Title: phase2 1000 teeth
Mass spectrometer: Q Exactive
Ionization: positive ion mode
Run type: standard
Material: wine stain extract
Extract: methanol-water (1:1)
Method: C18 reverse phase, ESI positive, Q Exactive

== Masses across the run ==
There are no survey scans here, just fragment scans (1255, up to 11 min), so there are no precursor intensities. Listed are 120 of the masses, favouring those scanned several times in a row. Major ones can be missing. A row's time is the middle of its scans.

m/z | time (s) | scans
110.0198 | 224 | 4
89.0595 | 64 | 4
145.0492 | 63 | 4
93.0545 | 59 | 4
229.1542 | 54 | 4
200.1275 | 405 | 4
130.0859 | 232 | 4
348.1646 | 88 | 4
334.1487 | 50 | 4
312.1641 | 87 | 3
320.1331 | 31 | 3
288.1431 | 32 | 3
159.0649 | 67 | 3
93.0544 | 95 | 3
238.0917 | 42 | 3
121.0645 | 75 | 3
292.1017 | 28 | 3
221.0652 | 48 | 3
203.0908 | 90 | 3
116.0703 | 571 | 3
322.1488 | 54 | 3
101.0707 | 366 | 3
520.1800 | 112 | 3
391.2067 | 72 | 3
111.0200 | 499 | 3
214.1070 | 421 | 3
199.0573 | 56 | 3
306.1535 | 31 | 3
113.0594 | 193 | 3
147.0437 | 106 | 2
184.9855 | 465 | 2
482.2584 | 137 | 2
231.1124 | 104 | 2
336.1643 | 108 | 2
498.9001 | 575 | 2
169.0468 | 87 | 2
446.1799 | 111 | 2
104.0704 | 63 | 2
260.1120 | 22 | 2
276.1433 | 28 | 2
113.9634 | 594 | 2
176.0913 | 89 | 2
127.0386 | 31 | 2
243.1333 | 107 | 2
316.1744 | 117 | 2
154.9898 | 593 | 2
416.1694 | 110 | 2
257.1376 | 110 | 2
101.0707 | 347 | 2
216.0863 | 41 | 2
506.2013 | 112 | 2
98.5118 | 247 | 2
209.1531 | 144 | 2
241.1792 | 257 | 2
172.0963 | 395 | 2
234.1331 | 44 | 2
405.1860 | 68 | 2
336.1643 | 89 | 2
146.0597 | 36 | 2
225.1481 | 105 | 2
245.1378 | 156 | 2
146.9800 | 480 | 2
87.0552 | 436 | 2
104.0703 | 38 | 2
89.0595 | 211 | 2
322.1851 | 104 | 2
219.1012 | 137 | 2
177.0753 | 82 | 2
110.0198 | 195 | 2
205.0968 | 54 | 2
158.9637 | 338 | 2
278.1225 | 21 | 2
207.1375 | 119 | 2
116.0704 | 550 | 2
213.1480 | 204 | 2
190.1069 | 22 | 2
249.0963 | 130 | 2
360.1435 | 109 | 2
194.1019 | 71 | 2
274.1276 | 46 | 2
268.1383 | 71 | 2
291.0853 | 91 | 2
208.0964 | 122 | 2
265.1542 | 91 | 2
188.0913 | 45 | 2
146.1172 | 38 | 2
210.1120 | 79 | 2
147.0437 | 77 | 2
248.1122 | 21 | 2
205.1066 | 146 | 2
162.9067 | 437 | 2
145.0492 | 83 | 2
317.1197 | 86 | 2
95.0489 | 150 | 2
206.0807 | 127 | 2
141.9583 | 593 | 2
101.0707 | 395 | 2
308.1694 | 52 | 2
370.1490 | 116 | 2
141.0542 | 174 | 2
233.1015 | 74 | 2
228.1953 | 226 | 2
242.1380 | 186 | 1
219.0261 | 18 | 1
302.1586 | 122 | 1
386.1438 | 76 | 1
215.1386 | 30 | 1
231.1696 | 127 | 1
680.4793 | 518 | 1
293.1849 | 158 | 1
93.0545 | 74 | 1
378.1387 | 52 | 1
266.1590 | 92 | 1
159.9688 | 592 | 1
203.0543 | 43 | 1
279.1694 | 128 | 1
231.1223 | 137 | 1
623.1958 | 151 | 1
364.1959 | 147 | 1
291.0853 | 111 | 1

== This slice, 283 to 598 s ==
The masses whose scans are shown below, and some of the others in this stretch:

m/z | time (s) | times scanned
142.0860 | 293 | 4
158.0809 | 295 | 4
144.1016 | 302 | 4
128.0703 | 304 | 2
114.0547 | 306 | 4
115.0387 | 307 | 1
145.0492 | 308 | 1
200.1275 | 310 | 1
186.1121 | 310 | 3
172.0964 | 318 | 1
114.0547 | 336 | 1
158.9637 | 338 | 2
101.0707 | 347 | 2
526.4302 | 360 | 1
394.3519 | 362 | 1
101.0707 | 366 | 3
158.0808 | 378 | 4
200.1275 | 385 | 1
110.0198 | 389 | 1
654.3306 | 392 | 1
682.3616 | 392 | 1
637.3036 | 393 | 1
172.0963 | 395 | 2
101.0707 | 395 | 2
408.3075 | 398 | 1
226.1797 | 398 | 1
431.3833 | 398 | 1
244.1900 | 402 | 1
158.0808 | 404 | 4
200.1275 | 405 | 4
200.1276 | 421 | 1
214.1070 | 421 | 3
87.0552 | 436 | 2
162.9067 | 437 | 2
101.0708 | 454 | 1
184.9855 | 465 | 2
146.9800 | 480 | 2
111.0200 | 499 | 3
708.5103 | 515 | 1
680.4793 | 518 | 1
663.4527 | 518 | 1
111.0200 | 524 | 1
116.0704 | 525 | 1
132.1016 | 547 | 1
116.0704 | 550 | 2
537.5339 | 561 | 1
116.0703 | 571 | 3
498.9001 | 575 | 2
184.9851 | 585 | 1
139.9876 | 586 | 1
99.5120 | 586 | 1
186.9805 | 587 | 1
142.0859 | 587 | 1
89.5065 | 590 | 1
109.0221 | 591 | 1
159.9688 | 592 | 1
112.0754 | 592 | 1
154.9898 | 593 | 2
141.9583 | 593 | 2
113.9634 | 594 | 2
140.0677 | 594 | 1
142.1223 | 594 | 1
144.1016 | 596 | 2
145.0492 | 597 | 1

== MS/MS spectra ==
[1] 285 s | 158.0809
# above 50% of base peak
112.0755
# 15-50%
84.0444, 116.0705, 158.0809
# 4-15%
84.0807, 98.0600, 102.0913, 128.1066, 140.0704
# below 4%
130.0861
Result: Likely formula C7H11NO3 ([M+H]+, ion C7H12NO3+).
Peak assignments:
  158.0809 precursor
  140.0704 C7H10NO2+ loss of H2O
  116.0705 C5H10NO2+ loss of C2H2O
  112.0755 C6H10NO+ loss of CH2O2
  102.0913 C5H12NO+ loss of C2O2
  98.0600 C5H8NO+ loss of C2H4O2
  84.0807 C5H10N+ loss of C2H2O3
  84.0444 C4H6NO+ loss of C3H6O2
Ranked candidates for C7H11NO3 [M+H]+:
  N-acetylproline, CC(=O)N1CCCC1C(=O)O 0.17
  not listed 0.83

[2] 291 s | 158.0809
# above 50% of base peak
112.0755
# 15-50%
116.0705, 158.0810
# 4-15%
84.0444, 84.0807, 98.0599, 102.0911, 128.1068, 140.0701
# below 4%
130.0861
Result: Likely formula C7H11NO3 ([M+H]+, ion C7H12NO3+).
Peak assignments:
  158.0810 precursor
  140.0701 C7H10NO2+ loss of H2O
  116.0705 C5H10NO2+ loss of C2H2O
  112.0755 C6H10NO+ loss of CH2O2
  102.0911 C5H12NO+ loss of C2O2
  98.0599 C5H8NO+ loss of C2H4O2
  84.0807 C5H10N+ loss of C2H2O3
  84.0444 C4H6NO+ loss of C3H6O2
Ranked candidates for C7H11NO3 [M+H]+:
  N-acetylproline, CC(=O)N1CCCC1C(=O)O 0.17
  not listed 0.83

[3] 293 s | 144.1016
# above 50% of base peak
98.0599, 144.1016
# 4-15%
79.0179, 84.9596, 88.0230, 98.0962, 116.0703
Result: Composition C7H14NO2+; not identified further.
Peak assignments:
  144.1016 precursor
  116.0703 C5H10NO2+ loss of C2H4
  98.0962 C6H12N+ loss of CH2O2
  98.0599 C5H8NO+ loss of C2H6O
  79.0179 C5H3O+

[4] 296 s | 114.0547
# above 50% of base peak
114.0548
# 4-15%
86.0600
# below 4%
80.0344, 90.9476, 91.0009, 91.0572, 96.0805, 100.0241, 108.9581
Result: Composition C5H8NO2+; not identified further. May be an in-source fragment.
Peak assignments:
  114.0548 precursor
  86.0600 C4H8NO+ loss of CO

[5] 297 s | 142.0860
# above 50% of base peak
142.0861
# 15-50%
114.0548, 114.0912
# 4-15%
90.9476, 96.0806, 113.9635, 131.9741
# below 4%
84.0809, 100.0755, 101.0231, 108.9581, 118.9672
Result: Composition C7H12NO2+; not identified further.
Peak assignments:
  142.0861 precursor
  114.0912 C6H12NO+ loss of CO
  114.0548 C5H8NO2+ loss of C2H4
  100.0755 C5H10NO+ loss of C2H2O
  96.0806 C6H10N+ loss of CH2O2
  84.0809 C5H10N+ loss of C2H2O2

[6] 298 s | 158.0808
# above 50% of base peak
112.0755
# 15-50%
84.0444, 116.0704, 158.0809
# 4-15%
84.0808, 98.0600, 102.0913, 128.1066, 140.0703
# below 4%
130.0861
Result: Composition C7H12NO3+; not identified further. Likely class: Carboxylic acids and derivatives.
Peak assignments:
  158.0809 precursor
  140.0703 C7H10NO2+ loss of H2O
  116.0704 C5H10NO2+ loss of C2H2O
  112.0755 C6H10NO+ loss of CH2O2
  102.0913 C5H12NO+ loss of C2O2
  98.0600 C5H8NO+ loss of C2H4O2
  84.0808 C5H10N+ loss of C2H2O3
  84.0444 C4H6NO+ loss of C3H6O2
Ranked candidates:
  2-(ethylamino)pentanedioic acid, CCNC(CCC(=O)O)C(=O)O as [M+H-H2O]+ 0.10
  1-ethyl-5-oxopyrrolidine-2-carboxylic acid, CCN1C(=O)CCC1C(=O)O as [M+H]+ 0.06
  not listed 0.84

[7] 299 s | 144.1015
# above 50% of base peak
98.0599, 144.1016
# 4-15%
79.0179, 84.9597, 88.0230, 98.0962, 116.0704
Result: Composition C7H14NO2+; not identified further.
Peak assignments:
  144.1016 precursor
  116.0704 C5H10NO2+ loss of C2H4
  98.0962 C6H12N+ loss of CH2O2
  98.0599 C5H8NO+ loss of C2H6O
  79.0179 C5H3O+

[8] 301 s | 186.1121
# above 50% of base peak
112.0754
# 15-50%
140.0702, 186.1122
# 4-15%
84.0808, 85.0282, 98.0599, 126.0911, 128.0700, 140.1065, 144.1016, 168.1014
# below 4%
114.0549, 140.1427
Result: Composition C9H16NO3+; not identified further.
Peak assignments:
  186.1122 precursor
  168.1014 C9H14NO2+ loss of H2O
  144.1016 C7H14NO2+ loss of C2H2O
  140.1065 C8H14NO+ loss of CH2O2
  140.0702 C7H10NO2+ loss of C2H6O
  128.0700 C6H10NO2+ loss of C3H6O
  126.0911 C7H12NO+ loss of C2H4O2
  112.0754 C6H10NO+ loss of C3H6O2
  98.0599 C5H8NO+ loss of C4H8O2
  85.0282 C4H5O2+
  84.0808 C5H10N+

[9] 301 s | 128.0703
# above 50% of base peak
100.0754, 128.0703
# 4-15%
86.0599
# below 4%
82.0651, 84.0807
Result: Composition C6H10NO2+; not identified further.
Peak assignments:
  128.0703 precursor
  100.0754 C5H10NO+ loss of CO
  86.0599 C4H8NO+ loss of C2H2O

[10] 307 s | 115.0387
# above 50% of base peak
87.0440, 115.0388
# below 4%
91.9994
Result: Composition C5H7O3+; not identified further.
Peak assignments:
  115.0388 precursor
  87.0440 C4H7O2+ loss of CO

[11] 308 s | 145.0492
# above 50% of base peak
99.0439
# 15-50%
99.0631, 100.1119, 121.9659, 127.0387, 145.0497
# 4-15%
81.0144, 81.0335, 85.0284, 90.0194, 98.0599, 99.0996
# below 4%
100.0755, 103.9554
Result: Composition C6H9O4+; not identified further.
Peak assignments:
  145.0497 precursor
  127.0387 C6H7O3+ loss of H2O
  99.0439 C5H7O2+ loss of CH2O2
  85.0284 C4H5O2+ loss of C2H4O2
  81.0335 C5H5O+ loss of CH2O2 + H2O

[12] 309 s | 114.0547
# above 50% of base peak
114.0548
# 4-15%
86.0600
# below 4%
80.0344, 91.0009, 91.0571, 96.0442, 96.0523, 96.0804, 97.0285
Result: Likely formula C5H7NO2 ([M+H]+, ion C5H8NO2+).
Peak assignments:
  114.0548 precursor
  97.0285 C5H5O2+ loss of NH3
  96.0442 C5H6NO+ loss of H2O
  86.0600 C4H8NO+ loss of CO
Ranked candidates:
  Glutarimide, O=C1CCCC(=O)N1 as [M+H]+ 0.06
  3-methyl-1H-pyrrole-2,5-diol, Cc1cc(O)[nH]c1O as [M+H]+ 0.04
  N-acetylalanine, CC(=O)NC(C)C(=O)O as [M+H-H2O]+ 0.03
  2,4-dimethyl-4H-1,3-oxazol-5-one, CC1=NC(C)C(=O)O1 as [M+H]+ 0.03
  not listed 0.84

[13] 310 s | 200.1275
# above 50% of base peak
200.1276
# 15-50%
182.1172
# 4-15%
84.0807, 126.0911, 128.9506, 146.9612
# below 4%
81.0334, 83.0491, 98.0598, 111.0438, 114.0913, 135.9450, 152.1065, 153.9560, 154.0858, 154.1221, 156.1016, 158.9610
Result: Composition C10H18NO3+; not identified further.
Peak assignments:
  200.1276 precursor
  182.1172 C10H16NO2+ loss of H2O
  156.1016 C8H14NO2+ loss of C2H4O
  154.1221 C9H16NO+ loss of CH2O2
  154.0858 C8H12NO2+ loss of C2H6O
  152.1065 C9H14NO+ loss of CH4O2
  126.0911 C7H12NO+ loss of C3H6O2
  114.0913 C6H12NO+ loss of C4H6O2
  111.0438 C6H7O2+ loss of C4H11NO
  98.0598 C5H8NO+
  84.0807 C5H10N+
  83.0491 C5H7O+
  81.0334 C5H5O+

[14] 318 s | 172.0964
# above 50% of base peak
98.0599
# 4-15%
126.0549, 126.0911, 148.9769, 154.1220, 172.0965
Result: Likely formula C8H13NO3 ([M+H]+, ion C8H14NO3+).
Peak assignments:
  172.0965 precursor
  126.0911 C7H12NO+ loss of CH2O2
  126.0549 C6H8NO2+ loss of C2H6O
  98.0599 C5H8NO+ loss of C3H6O2

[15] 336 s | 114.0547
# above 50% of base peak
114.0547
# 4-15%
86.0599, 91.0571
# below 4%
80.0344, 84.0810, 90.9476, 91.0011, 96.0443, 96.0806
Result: Likely formula C5H7NO2 ([M+H]+, ion C5H8NO2+).
Peak assignments:
  114.0547 precursor
  96.0443 C5H6NO+ loss of H2O
  86.0599 C4H8NO+ loss of CO
Ranked candidates:
  Glutarimide, O=C1CCCC(=O)N1 as [M+H]+ 0.06
  3-methyl-1H-pyrrole-2,5-diol, Cc1cc(O)[nH]c1O as [M+H]+ 0.04
  N-acetylalanine, CC(=O)NC(C)C(=O)O as [M+H-H2O]+ 0.03
  2,4-dimethyl-4H-1,3-oxazol-5-one, CC1=NC(C)C(=O)O1 as [M+H]+ 0.03
  not listed 0.84

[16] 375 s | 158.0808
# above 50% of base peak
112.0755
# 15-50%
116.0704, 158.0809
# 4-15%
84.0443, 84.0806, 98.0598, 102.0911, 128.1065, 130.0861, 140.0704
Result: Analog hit: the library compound | CCC(NC(C)C(=O)O)C(=O)O | [M+H]+ | delta -18.0106 | -H2O. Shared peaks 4, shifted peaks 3. That gives C7H12NO3+. The formula is firmer than the structure.
Peak assignments:
  158.0809 precursor
  130.0861 C6H12NO2+ loss of CO
  116.0704 C5H10NO2+ loss of C2H2O
  112.0755 C6H10NO+ loss of CH2O2
  102.0911 C5H12NO+ loss of C2O2
  98.0598 C5H8NO+ loss of C2H4O2
  84.0806 C5H10N+ loss of C2H2O3
  84.0443 C4H6NO+ loss of C3H6O2

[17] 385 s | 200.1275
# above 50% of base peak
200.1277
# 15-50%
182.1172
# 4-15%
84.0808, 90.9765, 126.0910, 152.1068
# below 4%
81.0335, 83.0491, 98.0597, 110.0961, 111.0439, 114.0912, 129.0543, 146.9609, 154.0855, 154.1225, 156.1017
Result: Composition C10H18NO3+; not identified further.
Peak assignments:
  200.1277 precursor
  182.1172 C10H16NO2+ loss of H2O
  156.1017 C8H14NO2+ loss of C2H4O
  152.1068 C9H14NO+ loss of CH4O2
  129.0543 C6H9O3+ loss of C4H9N
  126.0910 C7H12NO+ loss of C3H6O2
  114.0912 C6H12NO+ loss of C4H6O2
  111.0439 C6H7O2+ loss of C4H11NO
  110.0961 C7H12N+ loss of C3H6O3
  98.0597 C5H8NO+
  84.0808 C5H10N+
  83.0491 C5H7O+
  81.0335 C5H5O+

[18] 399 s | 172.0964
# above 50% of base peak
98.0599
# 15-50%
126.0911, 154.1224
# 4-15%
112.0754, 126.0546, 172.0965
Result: Likely formula C8H13NO3 ([M+H]+, ion C8H14NO3+).
Peak assignments:
  172.0965 precursor
  126.0911 C7H12NO+ loss of CH2O2
  126.0546 C6H8NO2+ loss of C2H6O
  112.0754 C6H10NO+ loss of C2H4O2
  98.0599 C5H8NO+ loss of C3H6O2

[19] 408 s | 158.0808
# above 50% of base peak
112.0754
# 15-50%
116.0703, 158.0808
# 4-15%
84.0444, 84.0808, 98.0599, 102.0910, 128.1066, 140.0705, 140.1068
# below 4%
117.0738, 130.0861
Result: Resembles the [M+H]+ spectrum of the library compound (CCC(NC(C)C(=O)O)C(=O)O, m/z 176.0917); the precursor differs by -H2O. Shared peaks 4, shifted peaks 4. That gives C7H12NO3+. The scaffold is a hypothesis.
Peak assignments:
  158.0808 precursor
  130.0861 C6H12NO2+ loss of CO
  116.0703 C5H10NO2+ loss of C2H2O
  112.0754 C6H10NO+ loss of CH2O2
  102.0910 C5H12NO+ loss of C2O2
  98.0599 C5H8NO+ loss of C2H4O2
  84.0808 C5H10N+ loss of C2H2O3
  84.0444 C4H6NO+ loss of C3H6O2

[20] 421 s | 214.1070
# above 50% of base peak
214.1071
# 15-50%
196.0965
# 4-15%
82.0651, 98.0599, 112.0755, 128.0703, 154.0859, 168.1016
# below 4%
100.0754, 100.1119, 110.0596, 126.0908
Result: Likely formula C10H15NO4 ([M+H]+, ion C10H16NO4+).
Peak assignments:
  214.1071 precursor
  196.0965 C10H14NO3+ loss of H2O
  168.1016 C9H14NO2+ loss of CH2O2
  154.0859 C8H12NO2+ loss of C2H4O2
  128.0703 C6H10NO2+ loss of C4H6O2
  112.0755 C6H10NO+
  100.1119 C6H14N+
  100.0754 C5H10NO+
  98.0599 C5H8NO+
  82.0651 C5H8N+

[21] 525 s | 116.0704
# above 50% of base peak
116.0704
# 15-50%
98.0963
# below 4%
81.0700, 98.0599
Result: Ion formula probably C5H10NO2+.

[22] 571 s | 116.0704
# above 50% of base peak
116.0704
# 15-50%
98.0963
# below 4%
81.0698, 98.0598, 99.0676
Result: Ion formula probably C5H10NO2+.

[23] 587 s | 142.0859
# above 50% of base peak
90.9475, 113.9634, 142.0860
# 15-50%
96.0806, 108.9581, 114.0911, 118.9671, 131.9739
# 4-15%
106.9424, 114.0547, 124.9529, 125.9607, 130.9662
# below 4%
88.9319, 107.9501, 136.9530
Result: Composition C7H12NO2+; not identified further. A better scan would help confirm this. Much of the strong signal is not assigned to this ion.

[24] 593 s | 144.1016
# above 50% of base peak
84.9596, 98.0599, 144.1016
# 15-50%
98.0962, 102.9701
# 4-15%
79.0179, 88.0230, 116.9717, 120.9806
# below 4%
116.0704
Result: Ion formula probably C7H14NO2+. The call may need more than this one scan.
Peak assignments:
  144.1016 precursor
  98.0962 C6H12N+ loss of CH2O2
  98.0599 C5H8NO+ loss of C2H6O
  79.0179 C5H3O+

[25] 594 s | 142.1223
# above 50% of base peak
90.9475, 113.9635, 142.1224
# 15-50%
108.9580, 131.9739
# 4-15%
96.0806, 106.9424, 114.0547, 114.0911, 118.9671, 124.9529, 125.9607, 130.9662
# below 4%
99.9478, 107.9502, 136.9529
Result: Likely inorganic or metal-containing ion.

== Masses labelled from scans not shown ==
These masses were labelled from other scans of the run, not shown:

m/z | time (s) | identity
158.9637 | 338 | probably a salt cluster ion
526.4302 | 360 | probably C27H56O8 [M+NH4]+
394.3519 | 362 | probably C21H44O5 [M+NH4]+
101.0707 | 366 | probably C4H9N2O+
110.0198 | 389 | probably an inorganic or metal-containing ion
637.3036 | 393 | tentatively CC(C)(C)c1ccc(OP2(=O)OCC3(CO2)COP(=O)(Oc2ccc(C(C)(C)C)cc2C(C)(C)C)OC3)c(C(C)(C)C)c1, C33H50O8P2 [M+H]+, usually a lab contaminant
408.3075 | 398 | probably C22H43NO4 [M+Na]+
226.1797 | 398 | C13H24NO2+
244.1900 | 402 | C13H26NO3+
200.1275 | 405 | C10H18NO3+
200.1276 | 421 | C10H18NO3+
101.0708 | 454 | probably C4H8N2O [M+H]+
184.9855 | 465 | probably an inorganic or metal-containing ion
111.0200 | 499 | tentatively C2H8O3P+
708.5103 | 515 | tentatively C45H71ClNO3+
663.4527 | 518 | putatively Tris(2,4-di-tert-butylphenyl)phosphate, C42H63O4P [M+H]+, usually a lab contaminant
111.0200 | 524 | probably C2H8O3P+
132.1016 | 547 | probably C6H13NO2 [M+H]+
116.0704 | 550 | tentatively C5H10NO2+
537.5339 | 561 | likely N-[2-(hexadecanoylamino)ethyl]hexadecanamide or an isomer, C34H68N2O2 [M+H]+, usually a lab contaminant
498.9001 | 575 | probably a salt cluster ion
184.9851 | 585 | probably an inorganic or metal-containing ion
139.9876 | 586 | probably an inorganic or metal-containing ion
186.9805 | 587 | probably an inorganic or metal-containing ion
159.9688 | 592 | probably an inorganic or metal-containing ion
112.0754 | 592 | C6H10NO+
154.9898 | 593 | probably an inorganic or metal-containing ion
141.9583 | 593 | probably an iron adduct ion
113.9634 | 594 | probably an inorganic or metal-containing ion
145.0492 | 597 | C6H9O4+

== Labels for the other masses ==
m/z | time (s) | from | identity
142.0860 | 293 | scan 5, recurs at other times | C7H12NO2+ (perhaps background, or a peak's tail)
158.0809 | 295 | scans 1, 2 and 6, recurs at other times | probably C7H11NO3 [M+H]+ (perhaps background, or a peak's tail)
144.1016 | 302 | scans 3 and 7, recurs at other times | C7H14NO2+ (perhaps background, or a peak's tail)
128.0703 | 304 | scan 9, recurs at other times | C6H10NO2+ (perhaps background, or a peak's tail)
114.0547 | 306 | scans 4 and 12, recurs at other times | probably C5H7NO2 [M+H]+ (perhaps background, or a peak's tail)
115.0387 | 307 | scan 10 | C5H7O3+
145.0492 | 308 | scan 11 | C6H9O4+
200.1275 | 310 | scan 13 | C10H18NO3+
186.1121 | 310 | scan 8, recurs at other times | C9H16NO3+ (perhaps background, or a peak's tail)
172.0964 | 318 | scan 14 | probably C8H13NO3 [M+H]+
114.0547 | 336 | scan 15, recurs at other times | probably C5H7NO2 [M+H]+ (perhaps background, or a peak's tail)
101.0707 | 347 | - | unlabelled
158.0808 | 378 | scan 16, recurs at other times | C7H12NO3+ (perhaps background, or a peak's tail)
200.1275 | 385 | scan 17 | C10H18NO3+
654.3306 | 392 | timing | probably [M+NH4]+ of the molecule that gives 637.3036 (C33H50O8P2), usually a lab contaminant
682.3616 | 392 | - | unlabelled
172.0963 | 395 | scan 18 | probably C8H13NO3 [M+H]+
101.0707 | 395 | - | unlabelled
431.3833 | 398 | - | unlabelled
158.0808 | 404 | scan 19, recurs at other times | C7H12NO3+ (perhaps background, or a peak's tail)
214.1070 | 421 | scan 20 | probably C10H15NO4 [M+H]+
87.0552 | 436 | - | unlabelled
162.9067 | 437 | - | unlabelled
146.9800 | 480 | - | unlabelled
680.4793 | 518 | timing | probably [M+NH4]+ of the molecule that gives 663.4527 (putatively Tris(2,4-di-tert-butylphenyl)phosphate), usually a lab contaminant
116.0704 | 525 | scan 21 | tentatively C5H10NO2+
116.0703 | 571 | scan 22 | tentatively C5H10NO2+
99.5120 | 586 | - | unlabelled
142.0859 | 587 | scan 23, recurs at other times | probably C7H12NO2+ (the spectrum may be mixed) (perhaps background, or a peak's tail)
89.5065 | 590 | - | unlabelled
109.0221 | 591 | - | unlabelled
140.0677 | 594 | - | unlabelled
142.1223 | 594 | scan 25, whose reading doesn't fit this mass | unlabelled
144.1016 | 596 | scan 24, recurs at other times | tentatively C7H14NO2+ (perhaps background, or a peak's tail)

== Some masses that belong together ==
- At 393 s, 2 masses probably come from one molecule, tentatively CC(C)(C)c1ccc(OP2(=O)OCC3(CO2)COP(=O)(Oc2ccc(C(C)(C)C)cc2C(C)(C)C)OC3)c(C(C)(C)C)c1 (C33H50O8P2), usually a lab contaminant: 637.3036 [M+H]+ and 654.3306 [M+NH4]+.
- At 518 s, 2 masses probably come from one molecule, putatively Tris(2,4-di-tert-butylphenyl)phosphate (C42H63O4P), usually a lab contaminant: 663.4527 [M+H]+ and 680.4793 [M+NH4]+.